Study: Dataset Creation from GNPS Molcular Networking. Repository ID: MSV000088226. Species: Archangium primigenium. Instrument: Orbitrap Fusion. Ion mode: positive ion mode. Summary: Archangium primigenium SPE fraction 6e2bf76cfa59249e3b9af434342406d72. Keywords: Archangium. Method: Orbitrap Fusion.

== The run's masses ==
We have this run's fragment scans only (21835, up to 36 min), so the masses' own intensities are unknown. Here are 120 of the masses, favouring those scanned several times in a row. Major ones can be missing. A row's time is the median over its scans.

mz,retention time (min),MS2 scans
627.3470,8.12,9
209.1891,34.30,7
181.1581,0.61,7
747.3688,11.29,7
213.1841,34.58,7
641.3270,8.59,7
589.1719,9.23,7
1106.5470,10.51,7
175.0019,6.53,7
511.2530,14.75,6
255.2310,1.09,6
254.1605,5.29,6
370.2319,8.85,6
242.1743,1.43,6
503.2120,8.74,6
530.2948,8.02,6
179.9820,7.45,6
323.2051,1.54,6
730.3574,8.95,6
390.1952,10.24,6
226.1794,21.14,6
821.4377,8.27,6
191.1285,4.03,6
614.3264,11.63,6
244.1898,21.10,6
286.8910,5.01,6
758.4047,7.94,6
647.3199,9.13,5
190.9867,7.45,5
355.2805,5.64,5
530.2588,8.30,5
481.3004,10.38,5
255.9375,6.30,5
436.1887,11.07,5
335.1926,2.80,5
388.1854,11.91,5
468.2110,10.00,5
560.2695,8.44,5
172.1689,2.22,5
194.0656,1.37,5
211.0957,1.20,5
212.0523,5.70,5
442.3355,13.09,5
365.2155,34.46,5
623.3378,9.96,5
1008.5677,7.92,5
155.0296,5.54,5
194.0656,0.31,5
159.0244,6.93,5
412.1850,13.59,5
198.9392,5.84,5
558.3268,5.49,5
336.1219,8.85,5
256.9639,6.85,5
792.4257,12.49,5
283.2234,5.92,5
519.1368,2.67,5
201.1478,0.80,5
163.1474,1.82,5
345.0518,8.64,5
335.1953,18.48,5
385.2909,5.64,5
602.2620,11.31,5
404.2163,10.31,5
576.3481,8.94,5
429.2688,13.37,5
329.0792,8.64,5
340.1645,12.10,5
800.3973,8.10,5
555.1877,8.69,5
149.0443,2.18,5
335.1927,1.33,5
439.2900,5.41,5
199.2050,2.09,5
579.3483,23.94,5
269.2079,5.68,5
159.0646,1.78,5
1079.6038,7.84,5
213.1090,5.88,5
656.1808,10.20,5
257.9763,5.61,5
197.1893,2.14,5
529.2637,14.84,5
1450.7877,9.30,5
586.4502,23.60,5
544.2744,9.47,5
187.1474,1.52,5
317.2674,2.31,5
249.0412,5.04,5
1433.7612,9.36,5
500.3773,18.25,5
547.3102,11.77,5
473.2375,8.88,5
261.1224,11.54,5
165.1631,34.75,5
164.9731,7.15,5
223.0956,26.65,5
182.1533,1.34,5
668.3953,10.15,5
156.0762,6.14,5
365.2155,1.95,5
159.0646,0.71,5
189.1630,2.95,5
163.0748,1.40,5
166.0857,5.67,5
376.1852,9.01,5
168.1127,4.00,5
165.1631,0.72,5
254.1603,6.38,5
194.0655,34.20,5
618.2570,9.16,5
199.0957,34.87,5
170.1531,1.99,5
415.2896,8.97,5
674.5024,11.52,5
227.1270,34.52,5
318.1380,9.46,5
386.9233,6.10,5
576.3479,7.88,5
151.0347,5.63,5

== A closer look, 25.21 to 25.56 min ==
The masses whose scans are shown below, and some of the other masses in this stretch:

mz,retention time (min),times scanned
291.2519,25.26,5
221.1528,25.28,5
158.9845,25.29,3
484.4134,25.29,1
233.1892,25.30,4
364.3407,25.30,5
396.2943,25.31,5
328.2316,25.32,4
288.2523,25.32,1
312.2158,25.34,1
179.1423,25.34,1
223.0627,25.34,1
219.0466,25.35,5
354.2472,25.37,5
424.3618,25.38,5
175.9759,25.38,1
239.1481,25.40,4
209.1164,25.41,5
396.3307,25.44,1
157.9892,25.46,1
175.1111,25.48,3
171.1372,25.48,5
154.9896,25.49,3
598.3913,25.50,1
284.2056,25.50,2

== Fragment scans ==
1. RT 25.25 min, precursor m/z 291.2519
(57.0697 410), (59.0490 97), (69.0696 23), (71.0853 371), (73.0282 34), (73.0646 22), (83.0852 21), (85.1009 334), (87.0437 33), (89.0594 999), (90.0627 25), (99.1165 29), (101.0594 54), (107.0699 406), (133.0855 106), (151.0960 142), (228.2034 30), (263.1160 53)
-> Tentatively 2-[2-(2-decoxyethoxy)ethoxy]ethanol, CCCCCCCCCCOCCOCCOCCO or a related isomer (C16H34O4, [M+H]+). Likely class: Organooxygen compounds.
Annotated peaks:
- 57.0697 = C4H9+
- 59.0490 = C3H7O+
- 71.0853 = C5H11+
- 85.1009 = C6H13+
- 101.0594 = C5H9O2+
- 107.0699 = C4H11O3+
- 151.0960 = C6H15O4+

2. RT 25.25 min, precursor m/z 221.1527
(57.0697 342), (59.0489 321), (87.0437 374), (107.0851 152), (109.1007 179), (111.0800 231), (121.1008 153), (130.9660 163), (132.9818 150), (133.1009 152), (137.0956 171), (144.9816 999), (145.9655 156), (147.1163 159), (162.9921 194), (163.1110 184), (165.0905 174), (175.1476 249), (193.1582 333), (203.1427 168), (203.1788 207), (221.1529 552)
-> C14H21O2+; most likely C14H20O2 as [M+H]+. No structure assigned.
Annotated peaks:
- 57.0697 = C4H9+
- 59.0489 = C3H7O+
- 87.0437 = C4H7O2+
- 107.0851 = C8H11+
- 109.1007 = C8H13+
- 111.0800 = C7H11O+
- 121.1008 = C9H13+
- 133.1009 = C10H13+
- 137.0956 = C9H13O+
- 147.1163 = C11H15+
- 163.1110 = C11H15O+
- 165.0905 = C10H13O2+
- 175.1476 = C13H19+
- 193.1582 = C13H21O+
- 203.1427 = C14H19O+
- 221.1529 = C14H21O2+ precursor

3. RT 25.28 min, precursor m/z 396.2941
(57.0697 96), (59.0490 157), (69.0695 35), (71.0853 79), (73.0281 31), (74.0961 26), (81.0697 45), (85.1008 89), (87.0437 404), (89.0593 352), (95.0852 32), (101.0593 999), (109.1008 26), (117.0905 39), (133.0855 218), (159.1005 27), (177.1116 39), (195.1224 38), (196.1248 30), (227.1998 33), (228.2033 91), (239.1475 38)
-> C19H42NO7+; most likely C19H38O7 as [M+NH4]+. No structure assigned.
Annotated peaks:
- 57.0697 = C4H9+
- 59.0490 = C3H7O+
- 71.0853 = C5H11+
- 81.0697 = C6H9+
- 85.1008 = C6H13+
- 87.0437 = C4H7O2+
- 89.0593 = C4H9O2+
- 101.0593 = C5H9O2+
- 133.0855 = C6H13O3+

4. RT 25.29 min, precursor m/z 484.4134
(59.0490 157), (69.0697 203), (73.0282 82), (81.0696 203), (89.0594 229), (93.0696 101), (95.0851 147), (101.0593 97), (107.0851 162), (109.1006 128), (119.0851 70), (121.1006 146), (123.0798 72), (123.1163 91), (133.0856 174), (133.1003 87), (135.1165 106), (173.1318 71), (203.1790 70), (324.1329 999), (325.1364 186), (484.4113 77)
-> Best ion formula, uncertain: C32H54NO2+. This ion alone may not settle the call.
Annotated peaks:
- 59.0490 = C3H7O+
- 69.0697 = C5H9+
- 73.0282 = C3H5O2+
- 81.0696 = C6H9+
- 93.0696 = C7H9+
- 95.0851 = C7H11+
- 101.0593 = C5H9O2+
- 107.0851 = C8H11+
- 109.1006 = C8H13+
- 119.0851 = C9H11+
- 121.1006 = C9H13+
- 123.0798 = C8H11O+
- 123.1163 = C9H15+
- 133.1003 = C10H13+
- 135.1165 = C10H15+
- 173.1318 = C13H17+
- 203.1790 = C15H23+
- 484.4113 = C32H54NO2+ precursor

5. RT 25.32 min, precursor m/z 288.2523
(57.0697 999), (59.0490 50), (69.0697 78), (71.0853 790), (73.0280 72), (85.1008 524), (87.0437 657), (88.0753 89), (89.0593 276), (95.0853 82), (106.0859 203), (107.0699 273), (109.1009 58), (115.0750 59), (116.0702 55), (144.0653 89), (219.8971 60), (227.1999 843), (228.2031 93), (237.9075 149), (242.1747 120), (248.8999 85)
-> C16H34NO3+; most likely C16H33NO3 as [M+H]+. No structure assigned.
Annotated peaks:
- 57.0697 = C4H9+
- 59.0490 = C3H7O+
- 69.0697 = C5H9+
- 71.0853 = C5H11+
- 73.0280 = C3H5O2+
- 85.1008 = C6H13+
- 87.0437 = C4H7O2+
- 88.0753 = C4H10NO+
- 95.0853 = C7H11+
- 106.0859 = C4H12NO2+
- 107.0699 = C4H11O3+
- 109.1009 = C8H13+
- 115.0750 = C6H11O2+
- 116.0702 = C5H10NO2+
- 227.1999 = C14H27O2+

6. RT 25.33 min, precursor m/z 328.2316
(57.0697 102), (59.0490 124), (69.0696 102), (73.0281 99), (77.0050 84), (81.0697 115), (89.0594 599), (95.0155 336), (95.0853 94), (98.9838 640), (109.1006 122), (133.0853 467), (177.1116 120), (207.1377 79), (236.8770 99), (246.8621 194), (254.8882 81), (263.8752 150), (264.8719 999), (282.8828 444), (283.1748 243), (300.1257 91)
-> Best ion formula, uncertain: C14H34NO7+. Some main peaks are unassigned, so the spectrum may be mixed.

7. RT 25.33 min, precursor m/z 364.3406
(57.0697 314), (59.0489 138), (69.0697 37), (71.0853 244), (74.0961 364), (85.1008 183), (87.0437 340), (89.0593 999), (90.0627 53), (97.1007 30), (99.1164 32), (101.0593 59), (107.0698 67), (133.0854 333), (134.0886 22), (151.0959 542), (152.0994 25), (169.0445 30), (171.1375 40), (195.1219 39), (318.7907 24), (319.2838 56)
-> Best ion formula, uncertain: C20H46NO4+.
Annotated peaks:
- 57.0697 = C4H9+
- 59.0489 = C3H7O+
- 71.0853 = C5H11+
- 85.1008 = C6H13+
- 87.0437 = C4H7O2+
- 101.0593 = C5H9O2+
- 107.0698 = C4H11O3+
- 151.0959 = C6H15O4+
- 319.2838 = C18H39O4+

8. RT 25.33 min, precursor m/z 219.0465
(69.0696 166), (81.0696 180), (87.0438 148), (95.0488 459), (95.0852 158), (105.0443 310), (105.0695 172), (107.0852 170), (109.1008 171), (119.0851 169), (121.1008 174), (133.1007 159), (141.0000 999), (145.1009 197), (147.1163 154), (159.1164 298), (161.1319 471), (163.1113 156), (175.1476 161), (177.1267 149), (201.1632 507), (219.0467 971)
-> Diphenylsulfone, O=S(=O)(c1ccccc1)c1ccccc1; C12H10O2S, [M+H]+. No standard was run.

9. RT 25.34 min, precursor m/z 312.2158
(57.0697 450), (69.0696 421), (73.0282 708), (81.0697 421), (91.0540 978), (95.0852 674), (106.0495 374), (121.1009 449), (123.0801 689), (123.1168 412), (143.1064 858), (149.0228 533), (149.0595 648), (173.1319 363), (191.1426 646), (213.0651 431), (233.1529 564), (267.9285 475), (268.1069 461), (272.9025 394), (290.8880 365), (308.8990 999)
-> Best ion formula, uncertain: C17H30NO4+.
Annotated peaks:
- 57.0697 = C4H9+
- 69.0696 = C5H9+
- 73.0282 = C3H5O2+
- 81.0697 = C6H9+
- 91.0540 = C7H7+
- 95.0852 = C7H11+
- 121.1009 = C9H13+
- 123.0801 = C8H11O+
- 123.1168 = C9H15+
- 143.1064 = C8H15O2+
- 149.0228 = C8H5O3+
- 149.0595 = C9H9O2+
- 191.1426 = C13H19O+
- 233.1529 = C15H21O2+

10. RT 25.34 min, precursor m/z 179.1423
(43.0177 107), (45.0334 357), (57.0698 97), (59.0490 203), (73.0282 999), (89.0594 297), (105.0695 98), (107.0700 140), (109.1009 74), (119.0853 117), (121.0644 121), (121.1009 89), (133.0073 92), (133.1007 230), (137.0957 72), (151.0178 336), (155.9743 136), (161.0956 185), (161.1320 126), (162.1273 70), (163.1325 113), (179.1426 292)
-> C12H19O+; most likely C12H18O as [M+H]+. No structure assigned.

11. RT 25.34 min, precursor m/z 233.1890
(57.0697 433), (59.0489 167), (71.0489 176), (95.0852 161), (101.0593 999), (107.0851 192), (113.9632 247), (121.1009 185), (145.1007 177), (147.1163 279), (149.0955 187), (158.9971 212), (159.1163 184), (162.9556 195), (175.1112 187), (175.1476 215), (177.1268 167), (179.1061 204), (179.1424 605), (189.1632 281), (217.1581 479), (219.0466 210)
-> Best ion formula, uncertain: C16H25O+.
Annotated peaks:
- 57.0697 = C4H9+
- 59.0489 = C3H7O+
- 71.0489 = C4H7O+
- 95.0852 = C7H11+
- 107.0851 = C8H11+
- 121.1009 = C9H13+
- 145.1007 = C11H13+
- 147.1163 = C11H15+
- 149.0955 = C10H13O+
- 159.1163 = C12H15+
- 175.1112 = C12H15O+
- 175.1476 = C13H19+
- 177.1268 = C12H17O+
- 179.1424 = C12H19O+
- 189.1632 = C14H21+
- 217.1581 = C15H21O+

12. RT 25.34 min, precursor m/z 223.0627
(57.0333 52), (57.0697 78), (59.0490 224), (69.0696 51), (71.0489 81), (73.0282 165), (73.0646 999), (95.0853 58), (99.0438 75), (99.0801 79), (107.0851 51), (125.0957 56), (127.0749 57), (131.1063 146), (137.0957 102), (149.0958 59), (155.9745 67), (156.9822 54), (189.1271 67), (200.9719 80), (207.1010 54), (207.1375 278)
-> Fragments with one fitting formula: 131.1063 C7H15O2+, 127.0749 C7H11O2+, 125.0957 C8H13O+, 107.0851 C8H11+, 99.0801 C6H11O+, 99.0438 C5H7O2+, 95.0853 C7H11+, 73.0646 C4H9O+, 73.0282 C3H5O2+, 71.0489 C4H7O+, 69.0696 C5H9+, 59.0490 C3H7O+, 57.0697 C4H9+, 57.0333 C3H5O+. Formula: undetermined. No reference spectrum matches.

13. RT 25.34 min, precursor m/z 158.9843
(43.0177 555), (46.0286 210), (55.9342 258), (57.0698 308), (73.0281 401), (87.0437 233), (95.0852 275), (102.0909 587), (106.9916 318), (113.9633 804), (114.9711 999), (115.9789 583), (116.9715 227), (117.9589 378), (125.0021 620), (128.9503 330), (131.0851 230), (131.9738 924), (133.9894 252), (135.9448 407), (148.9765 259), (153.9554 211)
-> Likely iron adduct ion: FeC3H7N2O2+.

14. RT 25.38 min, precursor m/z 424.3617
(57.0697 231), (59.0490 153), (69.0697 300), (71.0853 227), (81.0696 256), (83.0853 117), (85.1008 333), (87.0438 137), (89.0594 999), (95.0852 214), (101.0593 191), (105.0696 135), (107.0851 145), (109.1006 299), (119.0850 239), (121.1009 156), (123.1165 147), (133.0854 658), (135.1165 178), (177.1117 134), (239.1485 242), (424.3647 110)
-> Tentatively Laureth-5, CCCCCCCCCCCCOCCOCCOCCOCCOCCO or a related isomer (C22H46O6, [M+NH4]+).
Ranked candidates for C22H46O6 [M+NH4]+:
- Laureth-5, CCCCCCCCCCCCOCCOCCOCCOCCOCCO, p=0.43
- none of these, p=0.57
Annotated peaks:
- 57.0697 = C4H9+
- 59.0490 = C3H7O+
- 69.0697 = C5H9+
- 71.0853 = C5H11+
- 81.0696 = C6H9+
- 83.0853 = C6H11+
- 85.1008 = C6H13+
- 87.0438 = C4H7O2+
- 95.0852 = C7H11+
- 101.0593 = C5H9O2+
- 105.0696 = C8H9+
- 107.0851 = C8H11+
- 109.1006 = C8H13+
- 119.0850 = C9H11+
- 121.1009 = C9H13+
- 123.1165 = C9H15+
- 135.1165 = C10H15+
- 239.1485 = C10H23O6+
- 424.3647 = C22H50NO6+ precursor

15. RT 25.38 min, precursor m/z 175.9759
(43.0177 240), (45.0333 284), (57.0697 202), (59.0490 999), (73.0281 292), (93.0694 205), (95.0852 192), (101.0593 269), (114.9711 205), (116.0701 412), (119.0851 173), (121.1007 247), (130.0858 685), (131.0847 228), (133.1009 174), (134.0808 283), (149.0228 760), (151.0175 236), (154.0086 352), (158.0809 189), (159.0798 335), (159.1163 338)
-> Fragments with one fitting formula: 43.0177 C2H3O+. Formula: undetermined. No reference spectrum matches.

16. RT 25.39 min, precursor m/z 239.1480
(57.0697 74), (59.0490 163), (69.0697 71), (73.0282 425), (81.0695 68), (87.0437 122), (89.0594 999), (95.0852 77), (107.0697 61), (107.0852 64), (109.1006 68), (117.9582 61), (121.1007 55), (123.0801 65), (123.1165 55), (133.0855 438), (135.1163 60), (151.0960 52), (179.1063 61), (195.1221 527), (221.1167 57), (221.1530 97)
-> Tentatively pentaethylene glycol, OCCOCCOCCOCCOCCO or a related isomer (C10H22O6, [M+H]+). Likely class: Organooxygen compounds.
Ranked candidates for C10H22O6 [M+H]+:
- pentaethylene glycol, OCCOCCOCCOCCOCCO, p=0.42
- none of these, p=0.58
Annotated peaks:
- 57.0697 = C4H9+
- 59.0490 = C3H7O+
- 69.0697 = C5H9+
- 73.0282 = C3H5O2+
- 81.0695 = C6H9+
- 87.0437 = C4H7O2+
- 89.0594 = C4H9O2+
- 95.0852 = C7H11+
- 107.0697 = C4H11O3+
- 107.0852 = C8H11+
- 109.1006 = C8H13+
- 121.1007 = C9H13+
- 123.0801 = C8H11O+
- 123.1165 = C9H15+
- 133.0855 = C6H13O3+
- 151.0960 = C6H15O4+
- 195.1221 = C8H19O5+

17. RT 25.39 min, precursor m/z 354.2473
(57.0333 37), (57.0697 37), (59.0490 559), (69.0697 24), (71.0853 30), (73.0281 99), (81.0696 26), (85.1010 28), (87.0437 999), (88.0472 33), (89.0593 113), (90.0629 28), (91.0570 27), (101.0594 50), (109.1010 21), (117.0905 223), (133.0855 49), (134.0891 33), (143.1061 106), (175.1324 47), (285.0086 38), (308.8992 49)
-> C16H36NO7+; most likely C16H32O7 as [M+NH4]+. No structure assigned.
Annotated peaks:
- 59.0490 = C3H7O+
- 73.0281 = C3H5O2+
- 87.0437 = C4H7O2+
- 89.0593 = C4H9O2+
- 101.0594 = C5H9O2+
- 117.0905 = C6H13O2+
- 133.0855 = C6H13O3+
- 143.1061 = C8H15O2+
- 175.1324 = C9H19O3+

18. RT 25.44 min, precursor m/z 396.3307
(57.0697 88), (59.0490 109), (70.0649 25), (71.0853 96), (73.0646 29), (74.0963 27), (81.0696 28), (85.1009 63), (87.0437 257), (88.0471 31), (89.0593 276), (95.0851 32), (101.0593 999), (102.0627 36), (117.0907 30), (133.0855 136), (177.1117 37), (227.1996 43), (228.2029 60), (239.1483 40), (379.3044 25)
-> C20H46NO6+; most likely C20H42O6 as [M+NH4]+. No structure assigned. Likely class: Organooxygen compounds.
Ranked candidates for C20H42O6 [M+NH4]+:
- 2-[2-[2-[2-(2-decoxyethoxy)ethoxy]ethoxy]ethoxy]ethanol, CCCCCCCCCCOCCOCCOCCOCCOCCO, p=0.20
- CCCCCCCCC(C)OCCOCCOCCOCCOCCO, p=0.06
- CCCCCCC(C)CCOCCOCCOCCOCCOCCO, p=0.03
- none of these, p=0.71
Annotated peaks:
- 57.0697 = C4H9+
- 59.0490 = C3H7O+
- 71.0853 = C5H11+
- 85.1009 = C6H13+
- 87.0437 = C4H7O2+
- 89.0593 = C4H9O2+
- 101.0593 = C5H9O2+
- 133.0855 = C6H13O3+
- 239.1483 = C10H23O6+

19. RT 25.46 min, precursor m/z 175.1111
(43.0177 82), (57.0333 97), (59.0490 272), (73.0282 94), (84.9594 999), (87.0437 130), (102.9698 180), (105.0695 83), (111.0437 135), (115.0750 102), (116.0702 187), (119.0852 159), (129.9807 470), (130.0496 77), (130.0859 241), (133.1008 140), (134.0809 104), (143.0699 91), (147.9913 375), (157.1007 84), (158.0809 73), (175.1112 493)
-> Best ion formula, uncertain: C12H15O+. Possibly formed in the source. Some main peaks are unassigned, so the spectrum may be mixed.

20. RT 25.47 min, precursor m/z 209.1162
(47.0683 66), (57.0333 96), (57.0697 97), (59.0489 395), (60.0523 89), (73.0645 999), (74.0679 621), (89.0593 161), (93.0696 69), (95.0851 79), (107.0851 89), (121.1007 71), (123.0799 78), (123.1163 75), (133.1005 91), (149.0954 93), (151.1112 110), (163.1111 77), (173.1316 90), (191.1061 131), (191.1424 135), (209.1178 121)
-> C12H17O3+; most likely C12H16O3 as [M+H]+. No structure assigned.
Annotated peaks:
- 57.0333 = C3H5O+
- 57.0697 = C4H9+
- 59.0489 = C3H7O+
- 73.0645 = C4H9O+
- 93.0696 = C7H9+
- 95.0851 = C7H11+
- 107.0851 = C8H11+
- 121.1007 = C9H13+
- 123.0799 = C8H11O+
- 123.1163 = C9H15+
- 133.1005 = C10H13+
- 149.0954 = C10H13O+
- 151.1112 = C10H15O+
- 163.1111 = C11H15O+
- 191.1061 = C12H15O2+
- 209.1178 = C12H17O3+ precursor

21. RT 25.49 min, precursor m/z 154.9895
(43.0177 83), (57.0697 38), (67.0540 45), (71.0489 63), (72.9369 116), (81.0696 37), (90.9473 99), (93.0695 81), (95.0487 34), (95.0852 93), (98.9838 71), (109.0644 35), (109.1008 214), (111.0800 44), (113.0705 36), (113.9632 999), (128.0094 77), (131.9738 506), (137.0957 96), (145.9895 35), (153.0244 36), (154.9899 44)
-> Likely iron adduct ion: FeC4H7N2O+.

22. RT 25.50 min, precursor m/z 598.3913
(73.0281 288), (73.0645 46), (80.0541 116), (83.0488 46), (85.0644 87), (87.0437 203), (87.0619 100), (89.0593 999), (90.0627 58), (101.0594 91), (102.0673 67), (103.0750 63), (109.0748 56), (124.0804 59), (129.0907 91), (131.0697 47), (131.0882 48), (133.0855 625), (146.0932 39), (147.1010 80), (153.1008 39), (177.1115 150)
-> Fragments with one fitting formula: 147.1010 C7H15O3+, 133.0855 C6H13O3+, 129.0907 C7H13O2+, 103.0750 C5H11O2+, 101.0594 C5H9O2+, 89.0593 C4H9O2+, 87.0437 C4H7O2+, 85.0644 C5H9O+, 73.0281 C3H5O2+. Formula candidates: C32H56NO9+ 0.15. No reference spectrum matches.

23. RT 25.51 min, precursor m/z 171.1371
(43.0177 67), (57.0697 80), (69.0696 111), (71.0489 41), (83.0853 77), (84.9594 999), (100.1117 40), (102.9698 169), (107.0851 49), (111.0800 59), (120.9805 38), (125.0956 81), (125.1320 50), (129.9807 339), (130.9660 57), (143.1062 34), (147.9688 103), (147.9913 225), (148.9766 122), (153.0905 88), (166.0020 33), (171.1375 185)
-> C10H19O2+; most likely C10H18O2 as [M+H]+. No structure assigned. Some main peaks are unassigned, so the spectrum may be mixed.

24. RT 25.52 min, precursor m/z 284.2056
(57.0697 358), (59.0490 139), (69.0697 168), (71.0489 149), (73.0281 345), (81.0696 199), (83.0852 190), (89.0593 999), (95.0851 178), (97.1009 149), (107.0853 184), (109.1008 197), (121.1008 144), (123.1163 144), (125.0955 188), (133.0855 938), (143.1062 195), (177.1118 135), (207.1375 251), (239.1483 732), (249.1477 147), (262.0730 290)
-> Best ion formula, uncertain: C12H30NO6+. The call may need more than this one scan.
Ranked candidates for C12H26O6 [M+NH4]+:
- 3,6,9,12,15-Pentaoxaheptadecan-1-ol, CCOCCOCCOCCOCCOCCO, p=0.39
- none of these, p=0.61
Annotated peaks:
- 57.0697 = C4H9+
- 59.0490 = C3H7O+
- 69.0697 = C5H9+
- 71.0489 = C4H7O+
- 73.0281 = C3H5O2+
- 81.0696 = C6H9+
- 83.0852 = C6H11+
- 89.0593 = C4H9O2+
- 95.0851 = C7H11+
- 97.1009 = C7H13+
- 107.0853 = C8H11+
- 109.1008 = C8H13+
- 121.1008 = C9H13+
- 123.1163 = C9H15+
- 125.0955 = C8H13O+
- 133.0855 = C6H13O3+
- 143.1062 = C8H15O2+
- 239.1483 = C10H23O6+

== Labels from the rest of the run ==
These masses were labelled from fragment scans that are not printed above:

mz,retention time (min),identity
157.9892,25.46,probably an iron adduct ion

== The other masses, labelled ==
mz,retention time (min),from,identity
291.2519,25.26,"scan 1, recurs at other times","tentatively 2-[2-(2-decoxyethoxy)ethoxy]ethanol or an isomer, C16H34O4 [M+H]+, usually a lab contaminant (perhaps background, or a peak's tail)"
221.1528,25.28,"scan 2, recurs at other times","probably C14H20O2 [M+H]+ (perhaps background, or a peak's tail)"
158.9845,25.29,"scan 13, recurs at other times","probably an iron adduct ion (perhaps background, or a peak's tail)"
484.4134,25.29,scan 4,tentatively C32H54NO2+
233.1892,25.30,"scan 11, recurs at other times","tentatively C16H25O+ (perhaps background, or a peak's tail)"
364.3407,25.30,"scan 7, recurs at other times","tentatively C20H46NO4+ (perhaps background, or a peak's tail)"
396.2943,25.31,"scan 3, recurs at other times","probably C19H38O7 [M+NH4]+ (perhaps background, or a peak's tail)"
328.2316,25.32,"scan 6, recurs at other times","tentatively C14H34NO7+ (the spectrum may be mixed) (perhaps background, or a peak's tail)"
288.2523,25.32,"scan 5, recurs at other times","probably C16H33NO3 [M+H]+ (perhaps background, or a peak's tail)"
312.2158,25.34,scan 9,tentatively C17H30NO4+
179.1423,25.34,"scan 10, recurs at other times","probably C12H18O [M+H]+ (perhaps background, or a peak's tail)"
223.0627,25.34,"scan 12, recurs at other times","unknown (perhaps background, or a peak's tail)"
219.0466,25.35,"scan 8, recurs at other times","likely Diphenylsulfone, C12H10O2S [M+H]+, usually a lab contaminant (perhaps background, or a peak's tail)"
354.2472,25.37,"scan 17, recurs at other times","probably C16H32O7 [M+NH4]+ (perhaps background, or a peak's tail)"
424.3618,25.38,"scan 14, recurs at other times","tentatively Laureth-5 or an isomer, C22H46O6 [M+NH4]+, usually a lab contaminant (perhaps background, or a peak's tail)"
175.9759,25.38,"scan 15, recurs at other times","unknown (perhaps background, or a peak's tail)"
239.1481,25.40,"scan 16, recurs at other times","tentatively pentaethylene glycol or an isomer, C10H22O6 [M+H]+, usually a lab contaminant (perhaps background, or a peak's tail)"
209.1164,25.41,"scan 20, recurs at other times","probably C12H16O3 [M+H]+ (perhaps background, or a peak's tail)"
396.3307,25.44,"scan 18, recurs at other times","probably C20H42O6 [M+NH4]+ (perhaps background, or a peak's tail)"
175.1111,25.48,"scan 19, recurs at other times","tentatively C12H15O+ (the spectrum may be mixed) (perhaps background, or a peak's tail)"
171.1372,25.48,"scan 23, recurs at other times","probably C10H18O2 [M+H]+ (the spectrum may be mixed) (perhaps background, or a peak's tail)"
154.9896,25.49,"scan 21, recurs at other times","probably an iron adduct ion (perhaps background, or a peak's tail)"
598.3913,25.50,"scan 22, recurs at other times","unknown (perhaps background, or a peak's tail)"
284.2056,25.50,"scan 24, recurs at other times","tentatively C12H30NO6+ (perhaps background, or a peak's tail)"